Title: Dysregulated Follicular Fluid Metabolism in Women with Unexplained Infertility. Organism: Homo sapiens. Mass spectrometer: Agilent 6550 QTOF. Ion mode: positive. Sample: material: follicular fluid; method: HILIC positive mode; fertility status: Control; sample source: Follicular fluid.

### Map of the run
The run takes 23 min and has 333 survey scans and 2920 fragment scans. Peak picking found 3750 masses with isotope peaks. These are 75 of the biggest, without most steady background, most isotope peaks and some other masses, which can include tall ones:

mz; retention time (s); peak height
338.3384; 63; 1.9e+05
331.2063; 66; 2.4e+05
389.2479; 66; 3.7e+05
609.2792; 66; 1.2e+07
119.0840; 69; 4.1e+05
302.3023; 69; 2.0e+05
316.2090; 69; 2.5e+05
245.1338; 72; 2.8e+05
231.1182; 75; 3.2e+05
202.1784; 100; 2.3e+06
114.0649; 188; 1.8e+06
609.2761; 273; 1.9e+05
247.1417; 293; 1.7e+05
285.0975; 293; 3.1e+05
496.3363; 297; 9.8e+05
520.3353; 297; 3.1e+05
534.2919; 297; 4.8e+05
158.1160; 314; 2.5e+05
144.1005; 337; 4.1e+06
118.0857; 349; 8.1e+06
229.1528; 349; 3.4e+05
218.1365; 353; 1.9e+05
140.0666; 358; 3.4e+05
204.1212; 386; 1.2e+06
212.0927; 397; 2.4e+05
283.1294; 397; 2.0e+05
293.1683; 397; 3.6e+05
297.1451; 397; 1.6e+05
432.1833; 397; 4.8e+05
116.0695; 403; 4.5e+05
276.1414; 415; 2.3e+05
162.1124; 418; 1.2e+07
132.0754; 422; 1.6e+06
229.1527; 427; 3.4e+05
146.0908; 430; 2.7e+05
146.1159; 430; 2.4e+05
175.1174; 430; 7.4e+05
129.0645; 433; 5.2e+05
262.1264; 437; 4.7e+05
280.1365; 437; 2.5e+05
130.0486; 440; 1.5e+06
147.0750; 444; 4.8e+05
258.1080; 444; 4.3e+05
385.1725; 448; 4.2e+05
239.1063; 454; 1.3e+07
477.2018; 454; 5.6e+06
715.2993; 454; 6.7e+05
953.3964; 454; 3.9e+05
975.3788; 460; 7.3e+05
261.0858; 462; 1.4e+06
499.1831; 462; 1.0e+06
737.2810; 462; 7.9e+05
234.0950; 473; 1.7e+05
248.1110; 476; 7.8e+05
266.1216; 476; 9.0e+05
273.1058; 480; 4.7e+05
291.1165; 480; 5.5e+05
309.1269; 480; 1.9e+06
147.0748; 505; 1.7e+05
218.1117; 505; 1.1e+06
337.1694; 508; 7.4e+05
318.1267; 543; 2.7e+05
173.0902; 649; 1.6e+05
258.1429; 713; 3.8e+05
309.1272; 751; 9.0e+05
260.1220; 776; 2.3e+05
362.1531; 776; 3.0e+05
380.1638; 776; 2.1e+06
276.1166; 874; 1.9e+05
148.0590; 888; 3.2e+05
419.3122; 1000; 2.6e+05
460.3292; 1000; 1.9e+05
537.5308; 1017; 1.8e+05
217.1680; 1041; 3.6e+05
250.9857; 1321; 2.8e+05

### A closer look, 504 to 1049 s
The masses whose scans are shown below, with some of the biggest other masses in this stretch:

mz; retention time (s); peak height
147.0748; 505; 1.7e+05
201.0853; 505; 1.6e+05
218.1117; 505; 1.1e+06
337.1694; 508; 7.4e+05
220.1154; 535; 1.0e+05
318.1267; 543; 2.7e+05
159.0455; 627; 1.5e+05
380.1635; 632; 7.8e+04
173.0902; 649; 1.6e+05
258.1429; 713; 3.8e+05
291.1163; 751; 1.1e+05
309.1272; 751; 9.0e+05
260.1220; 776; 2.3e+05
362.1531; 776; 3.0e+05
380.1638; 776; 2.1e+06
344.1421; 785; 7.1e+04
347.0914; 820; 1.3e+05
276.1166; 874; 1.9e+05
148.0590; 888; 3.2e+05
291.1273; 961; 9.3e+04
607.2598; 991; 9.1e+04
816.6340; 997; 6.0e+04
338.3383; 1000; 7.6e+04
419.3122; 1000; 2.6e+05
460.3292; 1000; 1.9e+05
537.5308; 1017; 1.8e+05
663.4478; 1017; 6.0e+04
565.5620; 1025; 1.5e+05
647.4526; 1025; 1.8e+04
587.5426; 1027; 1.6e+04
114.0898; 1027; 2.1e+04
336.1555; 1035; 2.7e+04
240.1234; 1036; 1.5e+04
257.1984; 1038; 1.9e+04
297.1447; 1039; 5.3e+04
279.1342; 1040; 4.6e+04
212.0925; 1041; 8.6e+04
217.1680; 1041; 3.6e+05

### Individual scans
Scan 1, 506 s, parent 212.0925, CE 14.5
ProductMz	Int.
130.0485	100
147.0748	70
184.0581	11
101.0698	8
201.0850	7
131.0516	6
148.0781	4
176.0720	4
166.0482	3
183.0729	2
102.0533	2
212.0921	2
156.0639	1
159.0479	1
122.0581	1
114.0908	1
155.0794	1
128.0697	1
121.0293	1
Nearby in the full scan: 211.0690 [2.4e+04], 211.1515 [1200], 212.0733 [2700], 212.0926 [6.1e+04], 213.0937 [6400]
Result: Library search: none. No formula scored well.

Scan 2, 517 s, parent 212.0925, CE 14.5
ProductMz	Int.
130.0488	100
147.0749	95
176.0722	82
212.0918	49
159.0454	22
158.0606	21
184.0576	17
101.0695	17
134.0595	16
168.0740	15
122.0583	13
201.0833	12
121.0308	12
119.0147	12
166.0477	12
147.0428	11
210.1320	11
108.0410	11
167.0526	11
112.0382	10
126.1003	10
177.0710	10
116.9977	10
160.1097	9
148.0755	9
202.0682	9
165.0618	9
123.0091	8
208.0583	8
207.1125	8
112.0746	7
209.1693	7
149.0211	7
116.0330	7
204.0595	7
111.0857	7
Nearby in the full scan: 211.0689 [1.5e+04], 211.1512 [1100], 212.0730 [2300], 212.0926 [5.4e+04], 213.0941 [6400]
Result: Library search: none. No formula scored well. Neutral losses: 2 H2O to 176.0722, 3 H2O to 158.0606, C3H9NO2 to 121.0308. By mass alone: 130.0488 C5H8NO3+, 116.0330 C4H6NO3+, 112.0382 C5H6NO2+.

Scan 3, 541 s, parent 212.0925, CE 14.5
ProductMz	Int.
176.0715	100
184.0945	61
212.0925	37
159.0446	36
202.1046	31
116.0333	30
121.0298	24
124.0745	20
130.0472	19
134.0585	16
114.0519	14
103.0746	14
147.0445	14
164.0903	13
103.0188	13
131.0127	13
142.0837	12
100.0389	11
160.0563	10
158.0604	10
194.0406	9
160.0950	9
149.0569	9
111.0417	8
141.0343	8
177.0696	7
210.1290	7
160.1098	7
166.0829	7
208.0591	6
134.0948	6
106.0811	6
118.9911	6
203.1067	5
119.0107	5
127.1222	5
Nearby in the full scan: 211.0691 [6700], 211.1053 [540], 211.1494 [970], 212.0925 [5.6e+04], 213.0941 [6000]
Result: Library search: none. No formula scored well. Neutral losses: 2 H2O to 176.0715, CH4S to 164.0903, C3H9NO2 to 121.0298. By mass alone: 134.0948 C9H12N+, 116.0333 C4H6NO3+, 103.0746 C5H11O2+, 100.0389 C4H6NO2+.

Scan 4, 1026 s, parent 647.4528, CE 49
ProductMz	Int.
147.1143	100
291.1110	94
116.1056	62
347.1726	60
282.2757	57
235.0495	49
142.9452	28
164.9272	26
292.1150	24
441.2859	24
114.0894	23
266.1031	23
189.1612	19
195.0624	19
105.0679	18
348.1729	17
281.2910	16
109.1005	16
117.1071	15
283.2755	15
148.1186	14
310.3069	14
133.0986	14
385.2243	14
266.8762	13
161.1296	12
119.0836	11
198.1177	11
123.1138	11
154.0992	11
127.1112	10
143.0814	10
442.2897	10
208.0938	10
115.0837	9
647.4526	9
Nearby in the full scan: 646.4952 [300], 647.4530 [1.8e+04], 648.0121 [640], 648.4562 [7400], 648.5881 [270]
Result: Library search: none. No formula scored well. By mass alone: 127.1112 C8H15O+, 119.0836 C9H11+, 109.1005 C8H13+.

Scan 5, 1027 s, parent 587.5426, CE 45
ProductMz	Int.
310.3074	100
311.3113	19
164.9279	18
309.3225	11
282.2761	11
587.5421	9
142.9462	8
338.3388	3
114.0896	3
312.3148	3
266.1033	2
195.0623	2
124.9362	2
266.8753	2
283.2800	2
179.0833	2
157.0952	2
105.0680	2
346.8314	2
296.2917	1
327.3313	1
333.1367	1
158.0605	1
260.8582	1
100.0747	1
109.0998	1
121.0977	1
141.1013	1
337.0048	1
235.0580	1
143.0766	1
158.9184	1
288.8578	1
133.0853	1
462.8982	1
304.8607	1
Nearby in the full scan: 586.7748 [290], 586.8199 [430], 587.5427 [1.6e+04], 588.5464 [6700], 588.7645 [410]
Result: [M+Na]+ of C36H72N2O2; a weak lead is N-[2-(hexadecanoylamino)ethyl]octadecanamide, CCCCCCCCCCCCCCCCCC(=O)NCCNC(=O)CCCCCCCCCCCCCCC or something close to it. Another ion of the same compound would help confirm this.
Peak assignments:
  m/z 587.5421 precursor
  m/z 310.3074 C20H40NO+
  m/z 309.3225 C20H41N2+
  m/z 282.2761 C18H36NO+

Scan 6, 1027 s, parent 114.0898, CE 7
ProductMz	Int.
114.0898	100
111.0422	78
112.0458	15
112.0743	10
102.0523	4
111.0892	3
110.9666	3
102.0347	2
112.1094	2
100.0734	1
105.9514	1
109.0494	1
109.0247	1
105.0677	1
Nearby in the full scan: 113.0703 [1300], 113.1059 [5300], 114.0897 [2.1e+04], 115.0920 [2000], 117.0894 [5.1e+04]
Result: Ion formula probably C6H12NO+. Possibly formed in the source.

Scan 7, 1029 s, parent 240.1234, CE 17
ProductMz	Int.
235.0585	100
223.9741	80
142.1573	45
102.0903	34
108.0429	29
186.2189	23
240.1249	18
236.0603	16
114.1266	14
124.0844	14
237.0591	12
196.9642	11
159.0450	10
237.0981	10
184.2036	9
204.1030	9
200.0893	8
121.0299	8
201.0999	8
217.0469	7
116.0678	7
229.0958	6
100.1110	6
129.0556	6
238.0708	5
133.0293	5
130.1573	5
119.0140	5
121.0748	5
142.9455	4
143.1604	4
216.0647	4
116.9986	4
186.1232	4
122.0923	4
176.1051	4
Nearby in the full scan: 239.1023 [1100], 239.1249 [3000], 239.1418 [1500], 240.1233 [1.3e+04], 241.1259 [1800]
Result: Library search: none. No formula scored well. By mass alone: 142.1573 C9H20N+, 114.1266 C7H16N+, 100.1110 C6H14N+.

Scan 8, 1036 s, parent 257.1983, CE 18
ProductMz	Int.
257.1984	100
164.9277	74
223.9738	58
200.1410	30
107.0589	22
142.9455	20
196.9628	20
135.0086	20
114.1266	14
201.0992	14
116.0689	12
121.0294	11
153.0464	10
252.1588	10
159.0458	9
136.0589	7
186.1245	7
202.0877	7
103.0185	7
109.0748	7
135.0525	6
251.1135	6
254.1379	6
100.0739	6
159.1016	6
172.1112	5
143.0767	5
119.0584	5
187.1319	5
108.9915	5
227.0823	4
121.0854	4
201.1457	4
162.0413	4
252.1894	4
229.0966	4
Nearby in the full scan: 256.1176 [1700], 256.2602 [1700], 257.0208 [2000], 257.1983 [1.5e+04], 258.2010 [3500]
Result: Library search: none. No formula scored well. By mass alone: 119.0584 C7H7N2+, 114.1266 C7H16N+, 109.0748 C6H9N2+, 107.0589 C6H7N2+.

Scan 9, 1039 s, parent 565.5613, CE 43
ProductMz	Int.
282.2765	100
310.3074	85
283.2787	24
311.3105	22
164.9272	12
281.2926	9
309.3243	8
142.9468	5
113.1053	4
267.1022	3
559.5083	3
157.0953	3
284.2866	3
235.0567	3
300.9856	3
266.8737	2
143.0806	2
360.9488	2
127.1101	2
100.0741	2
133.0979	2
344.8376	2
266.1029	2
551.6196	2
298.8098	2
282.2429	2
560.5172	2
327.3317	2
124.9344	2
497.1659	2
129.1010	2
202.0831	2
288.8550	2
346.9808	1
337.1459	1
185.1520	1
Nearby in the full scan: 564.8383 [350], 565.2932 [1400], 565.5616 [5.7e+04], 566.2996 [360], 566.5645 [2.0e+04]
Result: [M+H]+ of C36H72N2O2; a weak lead is N-[2-(hexadecanoylamino)ethyl]octadecanamide, CCCCCCCCCCCCCCCCCC(=O)NCCNC(=O)CCCCCCCCCCCCCCC or something close to it. Class: Fatty Acyls.
Peak assignments:
  m/z 310.3074 C20H40NO+
  m/z 309.3243 C20H41N2+
  m/z 282.2765 C18H36NO+
  m/z 281.2926 C18H37N2+

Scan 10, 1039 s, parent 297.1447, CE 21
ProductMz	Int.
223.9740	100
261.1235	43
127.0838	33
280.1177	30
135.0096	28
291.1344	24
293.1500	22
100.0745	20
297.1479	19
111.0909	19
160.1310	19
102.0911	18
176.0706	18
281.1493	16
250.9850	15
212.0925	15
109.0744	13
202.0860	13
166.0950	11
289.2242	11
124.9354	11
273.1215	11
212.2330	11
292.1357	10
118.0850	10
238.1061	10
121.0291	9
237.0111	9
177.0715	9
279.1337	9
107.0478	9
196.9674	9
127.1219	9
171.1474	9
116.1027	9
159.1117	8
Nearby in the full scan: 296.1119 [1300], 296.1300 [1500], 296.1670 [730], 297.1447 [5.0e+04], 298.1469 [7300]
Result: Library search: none. No formula scored well. Neutral losses: NH3 to 280.1177, 2 H2O to 261.1235. By mass alone: 127.1219 C7H15N2+, 118.0850 C5H12NO2+, 111.0909 C6H11N2+, 109.0744 C6H9N2+, 102.0911 C5H12NO+.

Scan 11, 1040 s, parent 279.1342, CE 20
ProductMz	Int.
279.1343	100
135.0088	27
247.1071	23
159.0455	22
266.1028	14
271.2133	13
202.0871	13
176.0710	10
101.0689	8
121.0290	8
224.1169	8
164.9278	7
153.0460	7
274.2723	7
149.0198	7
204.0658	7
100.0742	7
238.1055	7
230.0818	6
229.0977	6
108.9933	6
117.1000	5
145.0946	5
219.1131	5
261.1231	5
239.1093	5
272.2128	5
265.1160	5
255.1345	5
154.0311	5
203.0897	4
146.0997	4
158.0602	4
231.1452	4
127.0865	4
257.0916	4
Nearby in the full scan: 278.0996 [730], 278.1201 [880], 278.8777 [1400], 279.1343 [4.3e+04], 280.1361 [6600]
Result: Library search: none. No formula scored well. Neutral losses: H2O to 261.1231, CH4O to 247.1071, C2H4O2 to 219.1131.

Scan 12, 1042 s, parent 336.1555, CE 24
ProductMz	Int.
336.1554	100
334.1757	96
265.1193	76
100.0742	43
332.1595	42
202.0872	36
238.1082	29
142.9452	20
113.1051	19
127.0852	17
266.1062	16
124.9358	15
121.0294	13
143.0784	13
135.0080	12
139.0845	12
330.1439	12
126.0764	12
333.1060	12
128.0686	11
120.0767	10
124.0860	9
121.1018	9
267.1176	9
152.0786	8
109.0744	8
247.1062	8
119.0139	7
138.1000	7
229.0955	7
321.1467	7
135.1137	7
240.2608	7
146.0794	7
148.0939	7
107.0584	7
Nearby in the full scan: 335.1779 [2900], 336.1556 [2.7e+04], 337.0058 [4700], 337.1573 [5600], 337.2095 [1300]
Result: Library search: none. No formula scored well. By mass alone: 146.0794 C6H12NO3+, 109.0744 C6H9N2+.

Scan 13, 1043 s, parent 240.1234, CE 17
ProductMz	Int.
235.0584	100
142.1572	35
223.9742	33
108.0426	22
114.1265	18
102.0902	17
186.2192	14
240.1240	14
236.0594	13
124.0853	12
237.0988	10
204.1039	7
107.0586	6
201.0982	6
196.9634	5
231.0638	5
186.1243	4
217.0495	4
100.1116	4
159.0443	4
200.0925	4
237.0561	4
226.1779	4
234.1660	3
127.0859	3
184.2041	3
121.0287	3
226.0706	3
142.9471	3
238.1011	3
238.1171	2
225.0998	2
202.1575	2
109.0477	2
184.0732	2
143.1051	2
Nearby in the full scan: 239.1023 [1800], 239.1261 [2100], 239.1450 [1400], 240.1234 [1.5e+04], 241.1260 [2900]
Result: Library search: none. No formula scored well. By mass alone: 142.1572 C9H20N+, 124.0853 C6H10N3+, 114.1265 C7H16N+, 107.0586 C6H7N2+.

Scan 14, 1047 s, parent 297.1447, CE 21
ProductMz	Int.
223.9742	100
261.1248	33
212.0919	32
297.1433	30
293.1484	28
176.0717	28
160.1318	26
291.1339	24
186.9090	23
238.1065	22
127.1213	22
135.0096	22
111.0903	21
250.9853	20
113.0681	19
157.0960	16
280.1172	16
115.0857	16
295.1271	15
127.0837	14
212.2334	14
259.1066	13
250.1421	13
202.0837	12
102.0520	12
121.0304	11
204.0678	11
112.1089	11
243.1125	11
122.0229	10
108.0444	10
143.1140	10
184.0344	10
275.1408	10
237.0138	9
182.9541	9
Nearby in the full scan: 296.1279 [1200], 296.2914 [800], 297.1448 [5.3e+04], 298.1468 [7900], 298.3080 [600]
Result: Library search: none. No formula scored well. Neutral losses: NH3 to 280.1172, 2 H2O to 261.1248, 3 H2O to 243.1125. By mass alone: 127.1213 C7H15N2+, 115.0857 C5H11N2O+, 111.0903 C6H11N2+, 108.0444 C6H6NO+.

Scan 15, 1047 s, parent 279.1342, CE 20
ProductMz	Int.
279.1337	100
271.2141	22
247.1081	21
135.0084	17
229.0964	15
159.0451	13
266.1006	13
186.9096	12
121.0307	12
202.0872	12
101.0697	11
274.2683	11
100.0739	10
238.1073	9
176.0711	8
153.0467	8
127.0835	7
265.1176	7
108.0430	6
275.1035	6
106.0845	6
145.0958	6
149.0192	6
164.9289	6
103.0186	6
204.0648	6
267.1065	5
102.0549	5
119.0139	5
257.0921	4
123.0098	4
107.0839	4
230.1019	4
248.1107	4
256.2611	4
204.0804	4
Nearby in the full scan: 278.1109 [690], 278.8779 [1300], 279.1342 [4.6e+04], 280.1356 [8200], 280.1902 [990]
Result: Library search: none. No formula scored well. Neutral losses: CH4O to 247.1081. By mass alone: 145.0958 C6H13N2O2+, 107.0839 C8H11+, 106.0845 C4H12NO2+, 102.0549 C4H8NO2+, 101.0697 C4H9N2O+.

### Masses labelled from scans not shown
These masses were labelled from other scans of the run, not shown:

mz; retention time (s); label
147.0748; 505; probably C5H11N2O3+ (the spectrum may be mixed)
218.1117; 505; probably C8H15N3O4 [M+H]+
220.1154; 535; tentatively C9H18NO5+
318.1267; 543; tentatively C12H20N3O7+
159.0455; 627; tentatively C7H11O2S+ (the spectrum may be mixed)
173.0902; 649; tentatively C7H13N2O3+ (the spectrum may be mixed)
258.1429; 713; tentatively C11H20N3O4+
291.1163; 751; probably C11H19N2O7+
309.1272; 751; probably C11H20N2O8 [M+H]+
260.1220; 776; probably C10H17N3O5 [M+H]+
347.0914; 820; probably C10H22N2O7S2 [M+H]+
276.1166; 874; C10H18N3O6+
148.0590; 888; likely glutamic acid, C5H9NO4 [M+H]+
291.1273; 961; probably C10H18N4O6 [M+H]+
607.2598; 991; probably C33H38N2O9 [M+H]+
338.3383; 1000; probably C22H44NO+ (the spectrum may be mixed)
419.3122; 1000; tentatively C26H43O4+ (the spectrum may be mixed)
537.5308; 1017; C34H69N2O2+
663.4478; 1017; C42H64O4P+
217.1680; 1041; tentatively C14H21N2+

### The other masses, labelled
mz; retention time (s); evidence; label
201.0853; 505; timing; probably [M+H-NH3]+ of the molecule that gives 218.1117 (C8H15N3O4)
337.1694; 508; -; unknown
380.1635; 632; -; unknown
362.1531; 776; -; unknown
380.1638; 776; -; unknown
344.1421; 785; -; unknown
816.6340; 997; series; likely a PEG-type polymer or detergent, one of a series with steps of C2H4O
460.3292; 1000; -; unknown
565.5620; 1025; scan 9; tentatively N-[2-(hexadecanoylamino)ethyl]octadecanamide or an isomer, C36H72N2O2 [M+H]+, usually a lab contaminant
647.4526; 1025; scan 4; unknown
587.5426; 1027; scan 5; tentatively N-[2-(hexadecanoylamino)ethyl]octadecanamide or an isomer, C36H72N2O2 [M+Na]+, usually a lab contaminant
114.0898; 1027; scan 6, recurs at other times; tentatively C6H12NO+ (perhaps background, or a peak's tail)
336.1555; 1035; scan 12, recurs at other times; unknown (perhaps background, or a peak's tail)
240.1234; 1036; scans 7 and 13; unknown
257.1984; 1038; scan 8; unknown
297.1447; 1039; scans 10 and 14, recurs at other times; unknown (perhaps background, or a peak's tail)
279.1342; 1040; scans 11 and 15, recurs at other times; unknown (perhaps background, or a peak's tail)
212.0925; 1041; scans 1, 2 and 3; unknown

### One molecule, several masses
- At 505 s, 2 masses probably come from one molecule, C8H15N3O4: 218.1117 [M+H]+ and 201.0853 [M+H-NH3]+.